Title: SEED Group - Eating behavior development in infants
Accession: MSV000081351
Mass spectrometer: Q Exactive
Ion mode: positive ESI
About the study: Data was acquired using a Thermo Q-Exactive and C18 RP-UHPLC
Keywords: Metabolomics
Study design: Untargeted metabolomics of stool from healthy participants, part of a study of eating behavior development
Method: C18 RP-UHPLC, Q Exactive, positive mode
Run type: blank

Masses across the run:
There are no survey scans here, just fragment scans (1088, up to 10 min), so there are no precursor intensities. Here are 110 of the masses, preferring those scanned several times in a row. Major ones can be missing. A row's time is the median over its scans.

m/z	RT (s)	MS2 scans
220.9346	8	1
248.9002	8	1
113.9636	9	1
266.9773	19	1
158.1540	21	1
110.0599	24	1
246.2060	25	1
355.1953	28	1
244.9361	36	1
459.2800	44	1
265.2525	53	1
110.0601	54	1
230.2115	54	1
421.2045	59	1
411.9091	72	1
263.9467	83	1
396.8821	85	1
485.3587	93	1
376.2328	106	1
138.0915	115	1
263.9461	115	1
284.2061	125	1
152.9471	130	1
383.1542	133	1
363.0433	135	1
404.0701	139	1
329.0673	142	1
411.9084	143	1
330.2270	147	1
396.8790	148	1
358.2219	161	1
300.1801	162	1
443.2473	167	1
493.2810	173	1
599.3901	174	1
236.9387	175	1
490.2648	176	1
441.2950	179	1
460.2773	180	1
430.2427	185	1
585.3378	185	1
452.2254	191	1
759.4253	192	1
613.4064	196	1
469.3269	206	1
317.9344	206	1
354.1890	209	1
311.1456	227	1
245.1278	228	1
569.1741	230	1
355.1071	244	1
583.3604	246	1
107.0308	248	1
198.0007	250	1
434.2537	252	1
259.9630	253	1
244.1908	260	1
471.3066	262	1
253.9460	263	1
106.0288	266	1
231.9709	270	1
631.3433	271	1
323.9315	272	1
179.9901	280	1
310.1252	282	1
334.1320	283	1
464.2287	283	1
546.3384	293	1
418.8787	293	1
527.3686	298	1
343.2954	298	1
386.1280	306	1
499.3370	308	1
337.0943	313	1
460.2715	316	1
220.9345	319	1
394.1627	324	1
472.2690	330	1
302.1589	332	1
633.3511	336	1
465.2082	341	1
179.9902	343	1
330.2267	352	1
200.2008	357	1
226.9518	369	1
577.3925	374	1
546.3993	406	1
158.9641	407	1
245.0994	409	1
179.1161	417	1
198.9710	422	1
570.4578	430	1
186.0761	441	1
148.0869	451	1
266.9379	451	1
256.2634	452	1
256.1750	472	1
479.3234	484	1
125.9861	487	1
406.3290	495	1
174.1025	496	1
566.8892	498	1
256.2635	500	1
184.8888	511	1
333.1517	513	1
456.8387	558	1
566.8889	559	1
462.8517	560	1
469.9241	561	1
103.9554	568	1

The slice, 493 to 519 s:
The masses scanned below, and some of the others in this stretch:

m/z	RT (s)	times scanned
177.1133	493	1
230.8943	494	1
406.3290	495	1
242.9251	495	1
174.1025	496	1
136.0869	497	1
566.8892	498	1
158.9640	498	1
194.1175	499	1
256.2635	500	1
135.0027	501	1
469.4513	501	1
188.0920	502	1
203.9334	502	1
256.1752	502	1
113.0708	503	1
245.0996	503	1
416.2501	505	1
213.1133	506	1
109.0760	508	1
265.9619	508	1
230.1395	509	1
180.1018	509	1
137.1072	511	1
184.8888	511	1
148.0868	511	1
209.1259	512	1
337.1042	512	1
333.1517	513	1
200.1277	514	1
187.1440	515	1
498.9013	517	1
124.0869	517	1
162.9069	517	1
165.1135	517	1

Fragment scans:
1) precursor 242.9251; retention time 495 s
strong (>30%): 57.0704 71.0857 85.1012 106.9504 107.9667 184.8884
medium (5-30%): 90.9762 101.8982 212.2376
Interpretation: Likely inorganic or metal-containing ion.

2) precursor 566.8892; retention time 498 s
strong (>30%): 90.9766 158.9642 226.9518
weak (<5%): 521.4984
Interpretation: Likely salt cluster ion.

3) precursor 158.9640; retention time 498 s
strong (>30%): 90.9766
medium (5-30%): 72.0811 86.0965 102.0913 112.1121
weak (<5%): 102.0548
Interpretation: Likely salt cluster ion. This scan alone may not settle the call.

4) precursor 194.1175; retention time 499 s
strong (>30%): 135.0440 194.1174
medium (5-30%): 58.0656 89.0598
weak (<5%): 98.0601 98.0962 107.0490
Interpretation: [M]+ of C11H16NO2; best candidate, uncertain: (4-carboxyphenyl)methyl-trimethylazanium, C[N+](C)(C)Cc1ccc(C(=O)O)cc1.
Peaks: 58.0656 C3H8N+ loss of C8H8O2; 98.0601 C5H8NO+ loss of C6H8O; 98.0962 C6H12N+ loss of C5H4O2; 107.0490 C7H7O+ loss of C4H9NO; 135.0440 C8H7O2+ loss of C3H9N; 194.1174 C11H16NO2+ (precursor)
Ranked candidates for C11H16NO2 [M]+: (4-carboxyphenyl)methyl-trimethylazanium, C[N+](C)(C)Cc1ccc(C(=O)O)cc1: 0.56; (3-carboxyphenyl)methyl-trimethylazanium, C[N+](C)(C)Cc1cccc(C(=O)O)c1: 0.06; something else: 0.38

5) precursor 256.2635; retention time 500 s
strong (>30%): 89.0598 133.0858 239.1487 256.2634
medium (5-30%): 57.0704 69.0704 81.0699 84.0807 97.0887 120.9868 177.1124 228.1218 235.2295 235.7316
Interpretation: Tentative composition C16H34NO+. This scan alone may not settle the call. Some main peaks are unassigned, so the spectrum may be mixed.

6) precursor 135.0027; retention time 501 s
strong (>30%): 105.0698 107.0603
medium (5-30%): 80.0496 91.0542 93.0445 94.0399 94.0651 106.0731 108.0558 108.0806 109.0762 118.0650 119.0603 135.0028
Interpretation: Likely inorganic or metal-containing ion. This scan alone may not settle the call.

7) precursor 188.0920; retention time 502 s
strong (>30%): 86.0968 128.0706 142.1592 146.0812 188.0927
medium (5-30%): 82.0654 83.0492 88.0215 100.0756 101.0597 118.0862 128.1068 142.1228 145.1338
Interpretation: Likely formula C8H13NO4 ([M+H]+, ion C8H14NO4+).
Peaks: 82.0654 C5H8N+ loss of C3H6O4; 83.0492 C5H7O+ loss of C3H7NO3; 86.0968 C5H12N+ loss of C3H2O4; 100.0756 C5H10NO+ loss of C3H4O3; 101.0597 C5H9O2+ loss of C3H5NO2; 118.0862 C5H12NO2+ loss of C3H2O2; 128.0706 C6H10NO2+ loss of C2H4O2; 146.0812 C6H12NO3+ loss of C2H2O; 188.0927 C8H14NO4+ (precursor)

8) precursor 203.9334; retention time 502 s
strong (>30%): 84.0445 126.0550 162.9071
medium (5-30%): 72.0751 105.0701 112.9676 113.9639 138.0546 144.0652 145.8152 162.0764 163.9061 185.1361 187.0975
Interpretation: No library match. Formula: undetermined.

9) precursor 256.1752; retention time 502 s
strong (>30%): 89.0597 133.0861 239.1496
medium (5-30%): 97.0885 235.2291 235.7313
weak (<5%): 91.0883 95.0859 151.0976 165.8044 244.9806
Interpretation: Likely pentaethylene glycol, OCCOCCOCCOCCOCCO or a close isomer (C10H22O6, [M+NH4]+).
Peaks: 89.0597 C4H9O2+; 95.0859 C7H11+; 133.0861 C6H13O3+; 239.1496 C10H23O6+ loss of NH3
Ranked candidates for C10H22O6 [M+NH4]+: pentaethylene glycol, OCCOCCOCCOCCOCCO: 0.44; something else: 0.56

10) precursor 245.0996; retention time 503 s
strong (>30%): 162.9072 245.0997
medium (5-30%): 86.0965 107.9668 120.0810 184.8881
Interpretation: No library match. Formula: undetermined. By mass alone: 120.0810 C8H10N+, 86.0965 C5H12N+. Often a marker: 86.0965 (leucine or isoleucine immonium); isomers are possible.

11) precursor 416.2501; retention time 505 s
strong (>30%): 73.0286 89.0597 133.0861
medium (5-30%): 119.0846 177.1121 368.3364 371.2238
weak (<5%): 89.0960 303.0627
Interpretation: Likely formula C17H34O10 ([M+NH4]+, ion C17H38NO10+).
Peaks: 73.0286 C3H5O2+; 89.0597 C4H9O2+; 89.0960 C5H13O+; 119.0846 C9H11+; 133.0861 C6H13O3+; 177.1121 C8H17O4+
Ranked candidates for C17H34O10 [M+NH4]+: O=COCCOCCOCCOCCOCCOCCOCCOCCO (in silico): 0.21; something else: 0.79

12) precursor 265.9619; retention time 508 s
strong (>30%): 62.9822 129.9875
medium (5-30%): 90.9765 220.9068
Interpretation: Likely inorganic or metal-containing ion.

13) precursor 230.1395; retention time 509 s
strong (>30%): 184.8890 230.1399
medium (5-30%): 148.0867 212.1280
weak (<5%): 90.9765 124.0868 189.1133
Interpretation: Tentative composition C11H20NO4+. The call may need more than this one scan.

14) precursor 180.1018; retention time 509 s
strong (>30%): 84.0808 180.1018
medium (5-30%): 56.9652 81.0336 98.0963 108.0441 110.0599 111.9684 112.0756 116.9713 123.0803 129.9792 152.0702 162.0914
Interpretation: Likely formula C10H13NO2 ([M+H]+, ion C10H14NO2+).
Peaks: 81.0336 C5H5O+ loss of C5H9NO; 84.0808 C5H10N+ loss of C5H4O2; 98.0963 C6H12N+ loss of C4H2O2; 108.0441 C6H6NO+ loss of C4H8O; 110.0599 C6H8NO+ loss of C4H6O; 112.0756 C6H10NO+ loss of C4H4O; 123.0803 C8H11O+ loss of C2H3NO; 152.0702 C8H10NO2+ loss of C2H4; 162.0914 C10H12NO+ loss of H2O; 180.1018 C10H14NO2+ (precursor)

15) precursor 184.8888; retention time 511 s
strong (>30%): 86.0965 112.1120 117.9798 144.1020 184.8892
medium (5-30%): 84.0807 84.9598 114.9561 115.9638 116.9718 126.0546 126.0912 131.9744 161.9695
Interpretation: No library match. Formula: undetermined.

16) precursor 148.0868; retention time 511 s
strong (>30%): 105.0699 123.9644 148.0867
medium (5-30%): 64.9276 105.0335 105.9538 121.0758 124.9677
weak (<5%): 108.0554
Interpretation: Tentative composition C8H10N3+. This scan alone may not settle the call.

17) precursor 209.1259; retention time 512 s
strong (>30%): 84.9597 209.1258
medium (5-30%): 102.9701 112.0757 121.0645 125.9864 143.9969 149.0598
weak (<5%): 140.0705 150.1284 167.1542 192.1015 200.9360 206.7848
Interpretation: Composition C9H18N2NaO2+; not identified further. Another ion of the same compound would help confirm this.

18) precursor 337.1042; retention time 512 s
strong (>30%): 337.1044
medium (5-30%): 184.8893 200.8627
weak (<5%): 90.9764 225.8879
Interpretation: Composition C18H18NaO5+; not identified further. Another ion of the same compound would help confirm this.

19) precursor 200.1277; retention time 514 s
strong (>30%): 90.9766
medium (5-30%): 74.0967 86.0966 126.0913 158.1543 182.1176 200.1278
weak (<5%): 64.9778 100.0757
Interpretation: Tentative composition C10H18NO3+. Some main peaks are unassigned, so the spectrum may be mixed.

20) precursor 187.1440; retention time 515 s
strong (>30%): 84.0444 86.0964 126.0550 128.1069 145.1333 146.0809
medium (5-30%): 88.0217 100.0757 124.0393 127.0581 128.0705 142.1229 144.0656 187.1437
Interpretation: Likely formula C9H18N2O2 ([M+H]+, ion C9H19N2O2+).
Peaks: 84.0444 C4H6NO+ loss of C5H13NO; 86.0964 C5H12N+ loss of C4H7NO2; 100.0757 C5H10NO+ loss of C4H9NO; 128.0705 C6H10NO2+ loss of C3H9N; 128.1069 C7H14NO+ loss of C2H5NO; 142.1229 C8H16NO+ loss of CH3NO; 145.1333 C7H17N2O+ loss of C2H2O; 187.1437 C9H19N2O2+ (precursor)
Ranked candidates for C9H18N2O2 [M+H]+: N-(5-acetamidopentyl)acetamide, CC(=O)NCCCCCNC(C)=O: 0.23; something else: 0.77

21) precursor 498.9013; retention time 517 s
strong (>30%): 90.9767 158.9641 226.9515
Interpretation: Likely salt cluster ion.

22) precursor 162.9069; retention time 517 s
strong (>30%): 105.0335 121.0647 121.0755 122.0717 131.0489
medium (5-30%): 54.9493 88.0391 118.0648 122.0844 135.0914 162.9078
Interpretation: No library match. Formula: undetermined.

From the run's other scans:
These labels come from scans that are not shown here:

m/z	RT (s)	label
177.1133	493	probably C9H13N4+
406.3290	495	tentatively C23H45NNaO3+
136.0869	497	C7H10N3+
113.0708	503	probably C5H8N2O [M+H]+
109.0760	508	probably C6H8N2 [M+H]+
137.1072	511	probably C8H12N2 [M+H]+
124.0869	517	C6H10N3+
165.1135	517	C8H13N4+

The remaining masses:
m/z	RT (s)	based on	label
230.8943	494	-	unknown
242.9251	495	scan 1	probably an inorganic or metal-containing ion
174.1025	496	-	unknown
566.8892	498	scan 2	probably a salt cluster ion
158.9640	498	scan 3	probably a salt cluster ion
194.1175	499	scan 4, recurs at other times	tentatively (4-carboxyphenyl)methyl-trimethylazanium, C11H16NO2 [M]+, usually a lab contaminant (perhaps background, or a peak's tail)
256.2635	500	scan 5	tentatively C16H34NO+ (the spectrum may be mixed)
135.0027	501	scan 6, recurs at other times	probably an inorganic or metal-containing ion (perhaps background, or a peak's tail)
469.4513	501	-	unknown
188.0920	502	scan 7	probably C8H13NO4 [M+H]+
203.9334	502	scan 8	unknown
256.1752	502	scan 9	likely pentaethylene glycol or an isomer, C10H22O6 [M+NH4]+, usually a lab contaminant
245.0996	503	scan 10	unknown
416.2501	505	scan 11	probably C17H34O10 [M+NH4]+
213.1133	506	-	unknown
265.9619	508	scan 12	probably an inorganic or metal-containing ion
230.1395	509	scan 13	tentatively C11H20NO4+
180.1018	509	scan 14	probably C10H13NO2 [M+H]+
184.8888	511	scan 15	unknown
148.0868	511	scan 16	tentatively C8H10N3+
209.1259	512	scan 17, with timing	probably [M+Na]+ of the molecule that gives 187.1440 (C9H18N2O2)
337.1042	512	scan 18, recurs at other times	probably C18H18NaO5+ (perhaps background, or a peak's tail)
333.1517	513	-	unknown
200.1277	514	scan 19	tentatively C10H18NO3+ (the spectrum may be mixed)
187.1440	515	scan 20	probably C9H18N2O2 [M+H]+
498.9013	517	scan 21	probably a salt cluster ion
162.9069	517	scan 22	unknown

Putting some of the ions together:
- At 515 s, 2 masses probably come from one molecule, C9H18N2O2: 187.1440 [M+H]+ and 209.1259 [M+Na]+.